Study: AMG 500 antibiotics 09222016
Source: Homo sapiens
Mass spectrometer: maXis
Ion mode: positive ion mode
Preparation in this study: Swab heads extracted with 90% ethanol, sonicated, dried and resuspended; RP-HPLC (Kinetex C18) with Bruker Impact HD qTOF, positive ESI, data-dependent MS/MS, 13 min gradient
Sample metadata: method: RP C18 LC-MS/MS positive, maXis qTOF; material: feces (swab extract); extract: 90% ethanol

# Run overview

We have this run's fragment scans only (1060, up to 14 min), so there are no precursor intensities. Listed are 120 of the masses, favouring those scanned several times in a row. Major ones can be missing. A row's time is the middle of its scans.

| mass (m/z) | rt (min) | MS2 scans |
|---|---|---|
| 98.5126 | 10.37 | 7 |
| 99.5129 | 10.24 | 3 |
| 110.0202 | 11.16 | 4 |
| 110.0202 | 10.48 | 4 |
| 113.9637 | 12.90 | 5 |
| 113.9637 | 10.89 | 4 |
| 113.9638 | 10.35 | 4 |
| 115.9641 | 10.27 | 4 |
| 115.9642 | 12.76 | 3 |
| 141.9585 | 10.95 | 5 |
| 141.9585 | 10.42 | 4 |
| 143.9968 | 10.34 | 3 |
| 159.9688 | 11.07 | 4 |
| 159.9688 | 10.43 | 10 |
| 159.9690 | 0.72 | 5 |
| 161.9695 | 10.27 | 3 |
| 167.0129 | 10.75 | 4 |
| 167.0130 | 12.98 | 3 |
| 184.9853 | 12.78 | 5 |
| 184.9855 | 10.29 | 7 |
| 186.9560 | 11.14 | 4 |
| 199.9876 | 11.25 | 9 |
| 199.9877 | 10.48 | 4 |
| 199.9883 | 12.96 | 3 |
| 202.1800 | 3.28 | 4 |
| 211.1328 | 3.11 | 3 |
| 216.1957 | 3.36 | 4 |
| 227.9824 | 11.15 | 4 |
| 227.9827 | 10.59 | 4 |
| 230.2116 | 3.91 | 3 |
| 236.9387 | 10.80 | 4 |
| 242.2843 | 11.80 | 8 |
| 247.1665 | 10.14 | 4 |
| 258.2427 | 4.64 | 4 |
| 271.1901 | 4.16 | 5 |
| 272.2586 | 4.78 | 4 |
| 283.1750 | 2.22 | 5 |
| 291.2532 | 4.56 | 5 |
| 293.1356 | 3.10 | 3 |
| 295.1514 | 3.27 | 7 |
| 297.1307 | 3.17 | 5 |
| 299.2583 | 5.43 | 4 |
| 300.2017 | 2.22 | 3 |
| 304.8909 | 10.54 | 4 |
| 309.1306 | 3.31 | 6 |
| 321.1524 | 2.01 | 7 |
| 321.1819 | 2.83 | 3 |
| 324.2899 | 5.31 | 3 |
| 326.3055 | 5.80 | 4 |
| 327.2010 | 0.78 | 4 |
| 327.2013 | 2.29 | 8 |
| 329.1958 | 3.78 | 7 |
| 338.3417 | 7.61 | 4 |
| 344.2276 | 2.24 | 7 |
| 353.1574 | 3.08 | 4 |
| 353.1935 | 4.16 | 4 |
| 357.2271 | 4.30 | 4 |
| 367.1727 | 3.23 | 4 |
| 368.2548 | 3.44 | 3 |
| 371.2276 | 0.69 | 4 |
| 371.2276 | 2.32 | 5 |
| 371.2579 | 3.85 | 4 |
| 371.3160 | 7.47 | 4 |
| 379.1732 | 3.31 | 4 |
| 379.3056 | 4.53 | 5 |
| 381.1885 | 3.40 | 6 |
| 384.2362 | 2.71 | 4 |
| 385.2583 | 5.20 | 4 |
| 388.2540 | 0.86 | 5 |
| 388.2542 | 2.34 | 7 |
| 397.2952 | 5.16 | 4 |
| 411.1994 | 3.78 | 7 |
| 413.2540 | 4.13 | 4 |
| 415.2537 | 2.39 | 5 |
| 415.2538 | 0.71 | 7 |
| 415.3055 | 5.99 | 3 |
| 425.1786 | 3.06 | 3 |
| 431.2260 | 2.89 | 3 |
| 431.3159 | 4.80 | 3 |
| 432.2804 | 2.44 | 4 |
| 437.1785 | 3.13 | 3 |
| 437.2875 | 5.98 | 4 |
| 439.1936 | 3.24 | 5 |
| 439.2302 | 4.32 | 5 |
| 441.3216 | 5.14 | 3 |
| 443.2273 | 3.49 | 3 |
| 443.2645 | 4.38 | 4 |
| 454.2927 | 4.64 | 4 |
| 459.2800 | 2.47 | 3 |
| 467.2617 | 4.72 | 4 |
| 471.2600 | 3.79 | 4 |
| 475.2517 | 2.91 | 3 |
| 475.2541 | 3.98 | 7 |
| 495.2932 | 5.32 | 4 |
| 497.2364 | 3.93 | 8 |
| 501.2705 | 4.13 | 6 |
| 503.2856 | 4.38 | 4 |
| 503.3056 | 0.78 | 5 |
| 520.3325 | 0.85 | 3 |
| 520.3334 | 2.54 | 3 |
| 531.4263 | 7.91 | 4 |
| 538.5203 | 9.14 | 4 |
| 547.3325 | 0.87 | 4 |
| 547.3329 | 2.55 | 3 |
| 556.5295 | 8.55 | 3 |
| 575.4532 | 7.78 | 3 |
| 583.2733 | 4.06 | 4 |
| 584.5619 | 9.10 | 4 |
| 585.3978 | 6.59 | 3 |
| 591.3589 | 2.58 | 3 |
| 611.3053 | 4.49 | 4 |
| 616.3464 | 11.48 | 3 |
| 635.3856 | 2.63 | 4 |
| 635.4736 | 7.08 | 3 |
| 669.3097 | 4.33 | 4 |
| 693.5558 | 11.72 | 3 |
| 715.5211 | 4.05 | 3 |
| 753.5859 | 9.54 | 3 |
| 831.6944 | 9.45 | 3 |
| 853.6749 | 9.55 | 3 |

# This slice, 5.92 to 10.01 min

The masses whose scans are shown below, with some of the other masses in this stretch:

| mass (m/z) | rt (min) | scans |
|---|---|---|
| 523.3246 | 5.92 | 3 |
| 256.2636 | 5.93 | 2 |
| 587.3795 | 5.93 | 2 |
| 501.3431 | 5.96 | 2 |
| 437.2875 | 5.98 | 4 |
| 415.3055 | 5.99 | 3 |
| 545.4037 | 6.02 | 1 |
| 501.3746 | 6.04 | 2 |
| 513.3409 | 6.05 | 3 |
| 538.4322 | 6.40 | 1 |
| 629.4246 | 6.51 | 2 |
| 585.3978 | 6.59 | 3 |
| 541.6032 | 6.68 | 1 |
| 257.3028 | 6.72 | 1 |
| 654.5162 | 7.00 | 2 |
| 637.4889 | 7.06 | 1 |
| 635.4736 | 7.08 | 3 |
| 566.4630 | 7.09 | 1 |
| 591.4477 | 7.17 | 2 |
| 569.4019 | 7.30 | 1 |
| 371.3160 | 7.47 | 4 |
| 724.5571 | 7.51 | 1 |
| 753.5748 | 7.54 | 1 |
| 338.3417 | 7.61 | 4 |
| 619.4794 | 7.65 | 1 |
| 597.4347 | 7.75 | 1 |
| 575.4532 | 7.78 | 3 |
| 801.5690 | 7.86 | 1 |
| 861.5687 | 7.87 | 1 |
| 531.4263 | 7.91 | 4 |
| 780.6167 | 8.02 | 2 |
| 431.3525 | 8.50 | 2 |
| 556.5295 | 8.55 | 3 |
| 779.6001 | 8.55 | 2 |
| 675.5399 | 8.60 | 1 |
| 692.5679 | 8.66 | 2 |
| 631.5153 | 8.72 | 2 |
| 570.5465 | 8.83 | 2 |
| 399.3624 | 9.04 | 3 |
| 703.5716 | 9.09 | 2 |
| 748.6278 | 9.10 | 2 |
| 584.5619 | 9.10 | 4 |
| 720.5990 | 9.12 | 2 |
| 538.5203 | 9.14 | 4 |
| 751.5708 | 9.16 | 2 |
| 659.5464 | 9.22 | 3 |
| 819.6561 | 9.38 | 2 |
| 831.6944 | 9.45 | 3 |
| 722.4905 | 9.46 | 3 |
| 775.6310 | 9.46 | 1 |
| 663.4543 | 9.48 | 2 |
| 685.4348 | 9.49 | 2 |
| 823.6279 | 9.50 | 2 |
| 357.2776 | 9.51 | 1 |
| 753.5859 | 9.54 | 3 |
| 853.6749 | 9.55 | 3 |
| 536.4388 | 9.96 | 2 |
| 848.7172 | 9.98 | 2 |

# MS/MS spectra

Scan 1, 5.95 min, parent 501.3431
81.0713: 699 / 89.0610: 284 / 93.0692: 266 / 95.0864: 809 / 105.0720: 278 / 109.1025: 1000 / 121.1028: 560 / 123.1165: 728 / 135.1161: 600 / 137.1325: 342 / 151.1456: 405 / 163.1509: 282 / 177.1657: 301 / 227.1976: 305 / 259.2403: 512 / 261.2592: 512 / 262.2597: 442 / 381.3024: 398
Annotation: Ion formula probably C27H49O8+. This ion alone may not settle the call.

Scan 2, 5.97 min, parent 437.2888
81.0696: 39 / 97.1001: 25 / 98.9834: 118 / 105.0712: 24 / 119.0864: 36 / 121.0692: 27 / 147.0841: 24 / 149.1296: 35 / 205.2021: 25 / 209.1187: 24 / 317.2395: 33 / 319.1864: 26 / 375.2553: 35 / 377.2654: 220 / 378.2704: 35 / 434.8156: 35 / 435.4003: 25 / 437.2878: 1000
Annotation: Ion formula probably C23H42NaO6+. A better scan would help confirm this.
Peaks:
  81.0696 = C6H9+
  97.1001 = C7H13+
  119.0864 = C9H11+
  319.1864 = C17H28NaO4+
  377.2654 = C21H38NaO4+ loss of C2H4O2
  437.2878 = C23H42NaO6+ (precursor)

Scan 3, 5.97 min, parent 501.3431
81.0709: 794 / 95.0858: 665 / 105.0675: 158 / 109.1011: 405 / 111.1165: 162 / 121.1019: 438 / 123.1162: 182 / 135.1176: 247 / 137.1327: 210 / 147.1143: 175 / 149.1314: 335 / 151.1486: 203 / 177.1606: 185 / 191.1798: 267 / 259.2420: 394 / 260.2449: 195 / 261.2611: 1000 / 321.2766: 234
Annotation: Ion formula probably C27H49O8+. This ion alone may not settle the call.
Peaks:
  81.0709 = C6H9+
  95.0858 = C7H11+
  109.1011 = C8H13+
  111.1165 = C8H15+
  121.1019 = C9H13+
  123.1162 = C9H15+
  135.1176 = C10H15+
  137.1327 = C10H17+
  149.1314 = C11H17+
  151.1486 = C11H19+
  191.1798 = C14H23+
  259.2420 = C19H31+
  321.2766 = C21H37O2+

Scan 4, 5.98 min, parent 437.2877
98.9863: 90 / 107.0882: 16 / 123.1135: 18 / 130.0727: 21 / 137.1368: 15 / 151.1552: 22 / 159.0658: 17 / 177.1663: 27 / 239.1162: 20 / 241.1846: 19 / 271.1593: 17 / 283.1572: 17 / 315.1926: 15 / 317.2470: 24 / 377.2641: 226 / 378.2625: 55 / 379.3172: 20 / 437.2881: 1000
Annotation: Ion formula probably C23H42NaO6+.
Peaks:
  159.0658 = C7H11O4+
  377.2641 = C21H38NaO4+ loss of C2H4O2
  437.2881 = C23H42NaO6+ (precursor)

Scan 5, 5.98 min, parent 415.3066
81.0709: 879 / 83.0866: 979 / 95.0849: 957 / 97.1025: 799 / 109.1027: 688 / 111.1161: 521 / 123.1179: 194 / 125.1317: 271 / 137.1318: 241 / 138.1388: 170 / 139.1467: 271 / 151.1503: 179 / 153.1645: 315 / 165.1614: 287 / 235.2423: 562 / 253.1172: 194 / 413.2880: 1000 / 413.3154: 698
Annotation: Ion formula probably C23H43O6+. This ion alone may not settle the call.

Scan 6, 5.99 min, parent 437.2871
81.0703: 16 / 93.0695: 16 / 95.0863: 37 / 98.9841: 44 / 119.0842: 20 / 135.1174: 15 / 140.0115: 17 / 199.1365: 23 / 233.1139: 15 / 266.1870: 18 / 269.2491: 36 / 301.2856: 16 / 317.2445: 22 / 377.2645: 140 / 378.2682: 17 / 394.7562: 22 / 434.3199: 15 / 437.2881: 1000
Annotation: Ion formula probably C23H42NaO6+.
Peaks:
  81.0703 = C6H9+
  93.0695 = C7H9+
  95.0863 = C7H11+
  135.1174 = C10H15+
  233.1139 = C12H18NaO3+
  266.1870 = C16H26O3+•
  269.2491 = C17H33O2+
  317.2445 = C19H34NaO2+
  377.2645 = C21H38NaO4+ loss of C2H4O2
  437.2881 = C23H42NaO6+ (precursor)

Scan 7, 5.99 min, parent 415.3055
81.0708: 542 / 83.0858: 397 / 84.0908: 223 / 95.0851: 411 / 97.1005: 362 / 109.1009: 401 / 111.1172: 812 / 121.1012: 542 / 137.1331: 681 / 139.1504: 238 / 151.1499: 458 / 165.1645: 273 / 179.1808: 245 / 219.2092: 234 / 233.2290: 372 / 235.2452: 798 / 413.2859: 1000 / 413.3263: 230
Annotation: Ion formula probably C23H43O6+.
Peaks:
  81.0708 = C6H9+
  83.0858 = C6H11+
  95.0851 = C7H11+
  97.1005 = C7H13+
  109.1009 = C8H13+
  111.1172 = C8H15+
  121.1012 = C9H13+
  137.1331 = C10H17+
  165.1645 = C12H21+
  219.2092 = C16H27+

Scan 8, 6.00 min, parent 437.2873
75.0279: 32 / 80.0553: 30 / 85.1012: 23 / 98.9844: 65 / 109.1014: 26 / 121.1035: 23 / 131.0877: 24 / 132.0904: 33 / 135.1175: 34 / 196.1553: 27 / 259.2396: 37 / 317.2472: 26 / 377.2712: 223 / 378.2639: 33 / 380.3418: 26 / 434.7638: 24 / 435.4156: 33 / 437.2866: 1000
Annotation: Ion formula probably C23H42NaO6+. A better scan would help confirm this.

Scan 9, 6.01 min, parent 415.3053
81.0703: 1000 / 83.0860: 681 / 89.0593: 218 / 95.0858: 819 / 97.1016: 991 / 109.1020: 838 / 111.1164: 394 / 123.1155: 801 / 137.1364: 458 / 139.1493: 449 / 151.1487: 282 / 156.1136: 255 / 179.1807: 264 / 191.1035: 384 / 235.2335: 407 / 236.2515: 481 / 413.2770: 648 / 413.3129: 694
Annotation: Ion formula probably C23H43O6+.

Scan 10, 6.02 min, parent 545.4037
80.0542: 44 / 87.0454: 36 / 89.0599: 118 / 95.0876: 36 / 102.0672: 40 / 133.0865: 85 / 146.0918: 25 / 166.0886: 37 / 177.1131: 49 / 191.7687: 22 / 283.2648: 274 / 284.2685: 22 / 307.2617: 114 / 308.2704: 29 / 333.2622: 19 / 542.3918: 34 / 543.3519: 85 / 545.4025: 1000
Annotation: C28H58NaO8+; most likely C28H58O8 as [M+Na]+. No structure assigned. Likely class: Organooxygen compounds. This ion alone may not settle the call.
Peaks:
  283.2648 = C18H35O2+
  307.2617 = C18H36NaO2+
  333.2622 = C18H37O5+
  545.4025 = C28H58NaO8+ (precursor)

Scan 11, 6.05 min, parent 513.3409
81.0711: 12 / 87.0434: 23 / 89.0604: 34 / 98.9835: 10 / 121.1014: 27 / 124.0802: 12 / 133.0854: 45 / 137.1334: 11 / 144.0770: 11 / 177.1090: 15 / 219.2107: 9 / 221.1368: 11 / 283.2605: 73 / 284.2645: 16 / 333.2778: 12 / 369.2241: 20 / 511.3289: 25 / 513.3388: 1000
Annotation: Losses from the precursor: C6H12O6 to 333.2778. By mass alone: 137.1334 C10H17+, 121.1014 C9H13+, 89.0604 C4H9O2+, 87.0434 C4H7O2+. Possible markers: 89.0604 (polyethylene glycol unit).

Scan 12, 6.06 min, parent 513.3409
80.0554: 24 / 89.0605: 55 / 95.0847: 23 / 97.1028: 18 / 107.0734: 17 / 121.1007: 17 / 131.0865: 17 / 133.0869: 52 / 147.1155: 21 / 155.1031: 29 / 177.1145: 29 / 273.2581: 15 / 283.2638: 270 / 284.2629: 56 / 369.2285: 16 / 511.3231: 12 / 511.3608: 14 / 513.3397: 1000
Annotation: By mass alone: 133.0869 C6H13O3+, 131.0865 C10H11+, 121.1007 C9H13+, 89.0605 C4H9O2+. Possible markers: 133.0869 (polyethylene glycol unit), 89.0605 (polyethylene glycol unit).

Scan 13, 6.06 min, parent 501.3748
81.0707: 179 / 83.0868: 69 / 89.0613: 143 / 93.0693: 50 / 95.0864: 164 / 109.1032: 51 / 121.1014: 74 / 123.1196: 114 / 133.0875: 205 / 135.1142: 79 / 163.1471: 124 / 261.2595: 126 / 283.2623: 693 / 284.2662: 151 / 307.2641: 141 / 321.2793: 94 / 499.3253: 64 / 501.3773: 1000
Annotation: [M+Na]+ of C26H54O7; a weak lead is 3,6,9,12,15,18-Hexaoxadotriacontan-1-ol, CCCCCCCCCCCCCCOCCOCCOCCOCCOCCOCCO or something close to it. Likely class: Organooxygen compounds. This ion alone may not settle the call.
Peaks:
  81.0707 = C6H9+
  93.0693 = C7H9+
  95.0864 = C7H11+
  121.1014 = C9H13+
  163.1471 = C12H19+
  283.2623 = C18H35O2+
  501.3773 = C26H54NaO7+ (precursor)

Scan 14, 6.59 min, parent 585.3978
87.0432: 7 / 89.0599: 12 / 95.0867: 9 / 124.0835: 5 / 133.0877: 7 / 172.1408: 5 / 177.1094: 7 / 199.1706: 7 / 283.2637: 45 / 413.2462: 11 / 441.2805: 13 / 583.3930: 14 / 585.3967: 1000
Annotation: [M+Na]+ of C30H58O9; a weak lead is CCCCCCCCCCCCCCCCCC(=O)OCCOCCOCCOCCOCCOCC(=O)O or something close to it. Likely class: Carboxylic acids and derivatives. A better scan would help confirm this.
Peaks:
  87.0432 = C4H7O2+
  89.0599 = C4H9O2+
  283.2637 = C18H35O2+
  441.2805 = C22H42NaO7+

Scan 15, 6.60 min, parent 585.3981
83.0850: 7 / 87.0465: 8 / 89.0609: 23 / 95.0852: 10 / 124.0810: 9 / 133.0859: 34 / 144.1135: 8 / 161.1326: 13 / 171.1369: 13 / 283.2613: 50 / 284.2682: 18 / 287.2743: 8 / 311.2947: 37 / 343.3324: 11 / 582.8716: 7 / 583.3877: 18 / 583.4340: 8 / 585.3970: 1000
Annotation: [M+Na]+ of C30H58O9; a weak lead is CCCCCCCCCCCCCCCCCC(=O)OCCOCCOCCOCCOCCOCC(=O)O or something close to it. A better scan would help confirm this.
Peaks:
  83.0850 = C6H11+
  95.0852 = C7H11+
  133.0859 = C6H13O3+
  161.1326 = C12H17+
  171.1369 = C10H19O2+
  283.2613 = C18H35O2+
  287.2743 = C21H35+
  311.2947 = C20H39O2+
  585.3970 = C30H58NaO9+ (precursor)

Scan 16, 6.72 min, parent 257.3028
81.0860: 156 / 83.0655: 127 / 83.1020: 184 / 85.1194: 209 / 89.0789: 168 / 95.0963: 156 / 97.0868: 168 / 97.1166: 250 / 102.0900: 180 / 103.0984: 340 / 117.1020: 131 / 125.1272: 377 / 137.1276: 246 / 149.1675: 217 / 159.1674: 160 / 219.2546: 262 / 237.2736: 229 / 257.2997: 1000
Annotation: Unknown.

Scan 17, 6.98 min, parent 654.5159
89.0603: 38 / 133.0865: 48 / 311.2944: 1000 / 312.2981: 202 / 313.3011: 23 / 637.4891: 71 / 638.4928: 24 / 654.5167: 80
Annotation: [M+NH4]+ of C34H68O10; probably CCCCCCCCCCCCCCCCCC(=O)OCCOCCOCCOCCOCCOCCOCCOCCO or a near isomer. Likely class: Fatty Acyls.
Peaks:
  311.2944 = C20H39O2+
  637.4891 = C34H69O10+ loss of NH3
  654.5167 = C34H72NO10+ (precursor)

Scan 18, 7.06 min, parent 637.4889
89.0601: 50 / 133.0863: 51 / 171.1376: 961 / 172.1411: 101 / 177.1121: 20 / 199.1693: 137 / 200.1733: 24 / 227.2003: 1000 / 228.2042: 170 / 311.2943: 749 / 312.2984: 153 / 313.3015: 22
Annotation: Appears at about the same time as scan 17, and together they fit one molecule, C34H68O10, as [M+NH4]+ there and [M+H]+ here. [M+H]+ of C34H68O10; a weak lead is CCCCCCCCCCCCCCCCCC(=O)OCCOCCOCCOCCOCCOCCOCCOCCO or something close to it. Likely class: Fatty Acyls.
Peaks:
  171.1376 = C10H19O2+
  199.1693 = C12H23O2+
  227.2003 = C14H27O2+
  311.2943 = C20H39O2+
Candidates for C34H68O10 [M+H]+, with the chance of each:
  CCCCCCCCCCCCCCCCCC(=O)OCCOCCOCCOCCOCCOCCOCCOCCO (0.40)
  CCCCCCCCCCCC(=O)OCCOCCOCCOCCOCCOCCOCCOCCOCCCCCC (0.07)
  CC(C)CCCCCCCCCCCCCCC(=O)OCCOCCOCCOCCOCCOCCOCCOCCO (0.03)
  other (0.50)

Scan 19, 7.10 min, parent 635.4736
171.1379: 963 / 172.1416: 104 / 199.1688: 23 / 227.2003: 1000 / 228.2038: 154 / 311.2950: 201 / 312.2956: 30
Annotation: [M+H]+ of C34H66O10; a weak lead is CCCCCCCCCCCC(=O)OCCOCCOCCOCCOCCOCCOCCOC(=O)CCCCCCC or something close to it.
Peaks:
  171.1379 = C10H19O2+
  227.2003 = C14H27O2+
  311.2950 = C20H39O2+

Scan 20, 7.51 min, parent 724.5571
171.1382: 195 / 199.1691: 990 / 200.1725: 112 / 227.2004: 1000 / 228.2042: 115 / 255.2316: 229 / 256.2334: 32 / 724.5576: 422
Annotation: [M+NH4]+ of C38H74O11; probably CCCCCCCCCCCC(=O)OCCOCCOCCOCCOCCOCCOCCOCCOC(=O)CCCCCCCCC or a near isomer. Likely class: Glycerolipids.
Peaks:
  171.1382 = C10H19O2+
  199.1691 = C12H23O2+
  227.2004 = C14H27O2+
  255.2316 = C16H31O2+
  724.5576 = C38H78NO11+ (precursor)

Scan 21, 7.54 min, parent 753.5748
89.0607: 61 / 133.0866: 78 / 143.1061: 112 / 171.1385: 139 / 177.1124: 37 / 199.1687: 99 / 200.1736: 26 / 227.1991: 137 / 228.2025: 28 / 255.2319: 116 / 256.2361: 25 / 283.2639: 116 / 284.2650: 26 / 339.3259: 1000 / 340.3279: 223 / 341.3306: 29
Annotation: Ion formula probably C40H81O12+.
Peaks:
  89.0607 = C4H9O2+
  133.0866 = C6H13O3+
  143.1061 = C8H15O2+
  171.1385 = C10H19O2+
  199.1687 = C12H23O2+
  227.1991 = C14H27O2+
  255.2319 = C16H31O2+
  283.2639 = C18H35O2+
  339.3259 = C22H43O2+
Candidates for C40H80O12 [M+H]+, with the chance of each:
  CCCCCCCCCCCCCCCCCCCC(=O)OCCOCCOCCOCCOCCOCCOCCOCCOCCOCCO (in silico) (0.20)
  other (0.80)

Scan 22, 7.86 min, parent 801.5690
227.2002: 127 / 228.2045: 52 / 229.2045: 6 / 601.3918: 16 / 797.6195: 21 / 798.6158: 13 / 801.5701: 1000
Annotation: C42H82NaO12+; most likely C42H82O12 as [M+Na]+. No structure assigned. Likely class: Glycerolipids.
Peaks:
  227.2002 = C14H27O2+
  601.3918 = C30H58NaO10+
  801.5701 = C42H82NaO12+ (precursor)
Candidates for C42H82O12 [M+Na]+, with the chance of each:
  CCCCCCCCCCCC(=O)OCCOCCOCCOCCOCCOCCOCCOCCOCCOC(=O)CCCCCCCCCCC (0.53)
  other (0.47)

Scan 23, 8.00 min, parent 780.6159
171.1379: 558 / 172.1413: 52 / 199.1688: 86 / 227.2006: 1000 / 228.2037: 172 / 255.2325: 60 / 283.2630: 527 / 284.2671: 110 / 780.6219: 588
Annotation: Ion formula probably C42H86NO11+.
Peaks:
  171.1379 = C10H19O2+
  199.1688 = C12H23O2+
  227.2006 = C14H27O2+
  255.2325 = C16H31O2+
  283.2630 = C18H35O2+
  780.6219 = C42H86NO11+ (precursor)
Candidates for C42H82O11 [M+NH4]+, with the chance of each:
  CCCCCCCCCCCCCC(=O)OCCOCCOCCOCCOCCOCCOCCOCCOC(=O)CCCCCCCCCCC (in silico) (0.14)
  other (0.86)

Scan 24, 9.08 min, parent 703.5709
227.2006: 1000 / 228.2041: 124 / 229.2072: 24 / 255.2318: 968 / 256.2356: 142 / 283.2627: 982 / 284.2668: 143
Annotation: [M+H]+ of C40H78O9; probably CCCCCCCCCCCCCCCC(=O)OCCOCCOCCOCCOCCOCCOC(=O)CCCCCCCCCCC or a near isomer.
Peaks:
  227.2006 = C14H27O2+
  255.2318 = C16H31O2+
  283.2627 = C18H35O2+

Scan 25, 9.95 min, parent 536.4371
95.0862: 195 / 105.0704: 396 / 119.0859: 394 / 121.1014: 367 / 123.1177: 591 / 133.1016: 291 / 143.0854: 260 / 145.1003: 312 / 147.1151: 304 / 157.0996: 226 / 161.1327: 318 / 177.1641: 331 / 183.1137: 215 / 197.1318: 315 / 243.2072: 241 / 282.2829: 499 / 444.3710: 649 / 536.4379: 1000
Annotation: By mass alone: 161.1327 C12H17+, 145.1003 C11H13+, 143.0854 C11H11+, 133.1016 C10H13+, 123.1177 C9H15+, 121.1014 C9H13+, 119.0859 C9H11+, 105.0704 C8H9+, 95.0862 C7H11+.

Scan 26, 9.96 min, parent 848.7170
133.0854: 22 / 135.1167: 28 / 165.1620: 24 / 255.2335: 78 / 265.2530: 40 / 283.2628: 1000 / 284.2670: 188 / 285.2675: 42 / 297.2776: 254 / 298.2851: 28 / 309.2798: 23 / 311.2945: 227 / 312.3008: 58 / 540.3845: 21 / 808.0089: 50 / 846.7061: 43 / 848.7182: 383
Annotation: [M+NH4]+ of C48H94O10; a weak lead is CCCCCCCCCCCCCCCCCC(=O)OCCOCCOCCOCCOCCOCCOCCOC(=O)CCCCCCCCCCCCCCC or something close to it. Likely class: Glycerolipids.
Peaks:
  265.2530 = C18H33O+
  283.2628 = C18H35O2+
  297.2776 = C19H37O2+
  311.2945 = C20H39O2+
  848.7182 = C48H98NO10+ (precursor)
Candidates for C48H94O10 [M+NH4]+, with the chance of each:
  CCCCCCCCCCCCCCCCCC(=O)OCCOCCOCCOCCOCCOCCOCCOC(=O)CCCCCCCCCCCCCCC (0.41)
  other (0.59)

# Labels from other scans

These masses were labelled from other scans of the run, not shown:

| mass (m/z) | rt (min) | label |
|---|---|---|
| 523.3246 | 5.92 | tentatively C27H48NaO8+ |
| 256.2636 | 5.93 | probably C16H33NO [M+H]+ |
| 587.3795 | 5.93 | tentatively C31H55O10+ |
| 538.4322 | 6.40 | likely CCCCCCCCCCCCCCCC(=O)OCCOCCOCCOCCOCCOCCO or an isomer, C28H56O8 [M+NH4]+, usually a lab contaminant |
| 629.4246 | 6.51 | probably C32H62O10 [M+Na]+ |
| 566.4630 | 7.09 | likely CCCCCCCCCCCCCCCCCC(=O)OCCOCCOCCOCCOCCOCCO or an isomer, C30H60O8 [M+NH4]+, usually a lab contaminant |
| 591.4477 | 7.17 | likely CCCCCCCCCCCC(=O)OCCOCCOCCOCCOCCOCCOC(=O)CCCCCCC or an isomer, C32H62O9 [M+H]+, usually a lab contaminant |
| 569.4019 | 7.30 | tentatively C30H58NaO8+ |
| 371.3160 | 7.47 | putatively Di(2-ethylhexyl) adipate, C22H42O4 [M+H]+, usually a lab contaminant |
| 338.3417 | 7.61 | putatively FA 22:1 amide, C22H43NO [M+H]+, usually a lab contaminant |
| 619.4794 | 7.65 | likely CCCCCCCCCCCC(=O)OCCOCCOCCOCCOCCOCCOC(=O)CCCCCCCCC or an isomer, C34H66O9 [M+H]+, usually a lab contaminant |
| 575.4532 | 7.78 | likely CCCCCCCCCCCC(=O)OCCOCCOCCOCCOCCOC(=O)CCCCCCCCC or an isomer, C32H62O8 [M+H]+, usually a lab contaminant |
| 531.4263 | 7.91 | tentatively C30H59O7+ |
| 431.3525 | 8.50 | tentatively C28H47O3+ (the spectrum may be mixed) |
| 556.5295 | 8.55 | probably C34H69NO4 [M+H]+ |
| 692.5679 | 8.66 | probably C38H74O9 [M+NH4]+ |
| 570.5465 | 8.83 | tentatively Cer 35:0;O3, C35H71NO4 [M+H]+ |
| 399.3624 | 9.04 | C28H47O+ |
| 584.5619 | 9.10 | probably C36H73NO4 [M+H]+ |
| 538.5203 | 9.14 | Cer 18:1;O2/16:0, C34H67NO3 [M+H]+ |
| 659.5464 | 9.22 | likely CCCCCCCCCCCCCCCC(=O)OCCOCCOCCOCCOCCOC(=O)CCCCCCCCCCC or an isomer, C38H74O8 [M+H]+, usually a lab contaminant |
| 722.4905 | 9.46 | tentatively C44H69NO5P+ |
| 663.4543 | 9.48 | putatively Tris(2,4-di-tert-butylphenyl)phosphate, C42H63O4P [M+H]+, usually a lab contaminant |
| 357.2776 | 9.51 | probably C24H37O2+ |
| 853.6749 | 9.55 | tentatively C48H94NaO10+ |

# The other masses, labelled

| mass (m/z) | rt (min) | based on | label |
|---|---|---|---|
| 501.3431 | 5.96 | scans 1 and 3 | tentatively C27H49O8+ |
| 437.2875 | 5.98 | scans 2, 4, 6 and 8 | tentatively C23H42NaO6+ |
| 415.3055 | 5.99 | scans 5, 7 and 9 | tentatively C23H43O6+ |
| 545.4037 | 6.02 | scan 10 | probably C28H58O8 [M+Na]+ |
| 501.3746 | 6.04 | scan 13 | tentatively 3,6,9,12,15,18-Hexaoxadotriacontan-1-ol or an isomer, C26H54O7 [M+Na]+, usually a lab contaminant |
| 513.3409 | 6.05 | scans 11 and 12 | unassigned |
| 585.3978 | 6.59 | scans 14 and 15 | tentatively CCCCCCCCCCCCCCCCCC(=O)OCCOCCOCCOCCOCCOCC(=O)O or an isomer, C30H58O9 [M+Na]+, usually a lab contaminant |
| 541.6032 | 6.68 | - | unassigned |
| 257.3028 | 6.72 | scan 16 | unassigned |
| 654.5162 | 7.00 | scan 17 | likely CCCCCCCCCCCCCCCCCC(=O)OCCOCCOCCOCCOCCOCCOCCOCCO or an isomer, C34H68O10 [M+NH4]+, usually a lab contaminant |
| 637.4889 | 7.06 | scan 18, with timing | probably [M+H]+ of the molecule that gives 654.5162 (C34H68O10), usually a lab contaminant |
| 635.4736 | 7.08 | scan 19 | tentatively CCCCCCCCCCCC(=O)OCCOCCOCCOCCOCCOCCOCCOC(=O)CCCCCCC or an isomer, C34H66O10 [M+H]+, usually a lab contaminant |
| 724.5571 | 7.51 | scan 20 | likely CCCCCCCCCCCC(=O)OCCOCCOCCOCCOCCOCCOCCOCCOC(=O)CCCCCCCCC or an isomer, C38H74O11 [M+NH4]+, usually a lab contaminant |
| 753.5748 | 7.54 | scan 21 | tentatively C40H81O12+ |
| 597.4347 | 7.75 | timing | probably [M+Na]+ of the molecule that gives 575.4532 (C32H62O8), usually a lab contaminant |
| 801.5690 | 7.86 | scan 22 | probably C42H82O12 [M+Na]+ |
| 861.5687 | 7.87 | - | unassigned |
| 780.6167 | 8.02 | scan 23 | tentatively C42H86NO11+ |
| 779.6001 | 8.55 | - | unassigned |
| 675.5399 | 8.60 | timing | probably [M+H]+ of the molecule that gives 692.5679 (C38H74O9) |
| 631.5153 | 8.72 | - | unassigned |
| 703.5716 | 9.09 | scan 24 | likely CCCCCCCCCCCCCCCC(=O)OCCOCCOCCOCCOCCOCCOC(=O)CCCCCCCCCCC or an isomer, C40H78O9 [M+H]+, usually a lab contaminant |
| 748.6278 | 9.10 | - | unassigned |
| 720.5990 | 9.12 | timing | probably [M+NH4]+ of the molecule that gives 703.5716 (C40H78O9), usually a lab contaminant |
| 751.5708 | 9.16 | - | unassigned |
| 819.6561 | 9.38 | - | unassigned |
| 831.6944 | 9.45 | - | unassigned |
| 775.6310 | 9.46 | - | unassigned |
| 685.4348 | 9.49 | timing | probably [M+Na]+ of the molecule that gives 663.4543 (putatively Tris(2,4-di-tert-butylphenyl)phosphate), usually a lab contaminant |
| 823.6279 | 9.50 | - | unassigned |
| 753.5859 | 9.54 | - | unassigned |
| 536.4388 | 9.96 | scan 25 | unassigned |
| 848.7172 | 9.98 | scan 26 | tentatively CCCCCCCCCCCCCCCCCC(=O)OCCOCCOCCOCCOCCOCCOCCOC(=O)CCCCCCCCCCCCCCC or an isomer, C48H94O10 [M+NH4]+, usually a lab contaminant |

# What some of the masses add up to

- At 7.00 min, 2 masses probably come from one molecule, likely CCCCCCCCCCCCCCCCCC(=O)OCCOCCOCCOCCOCCOCCOCCOCCO or an isomer (C34H68O10), usually a lab contaminant: 654.5162 [M+NH4]+ and 637.4889 [M+H]+.
- At 7.78 min, 2 masses probably come from one molecule, likely CCCCCCCCCCCC(=O)OCCOCCOCCOCCOCCOC(=O)CCCCCCCCC or an isomer (C32H62O8), usually a lab contaminant: 575.4532 [M+H]+ and 597.4347 [M+Na]+.
- At 8.66 min, 2 masses probably come from one molecule, C38H74O9: 692.5679 [M+NH4]+ and 675.5399 [M+H]+.
- At 9.09 min, 2 masses probably come from one molecule, likely CCCCCCCCCCCCCCCC(=O)OCCOCCOCCOCCOCCOCCOC(=O)CCCCCCCCCCC or an isomer (C40H78O9), usually a lab contaminant: 703.5716 [M+H]+ and 720.5990 [M+NH4]+.
- At 9.48 min, 2 masses probably come from one molecule, putatively Tris(2,4-di-tert-butylphenyl)phosphate (C42H63O4P), usually a lab contaminant: 663.4543 [M+H]+ and 685.4348 [M+Na]+.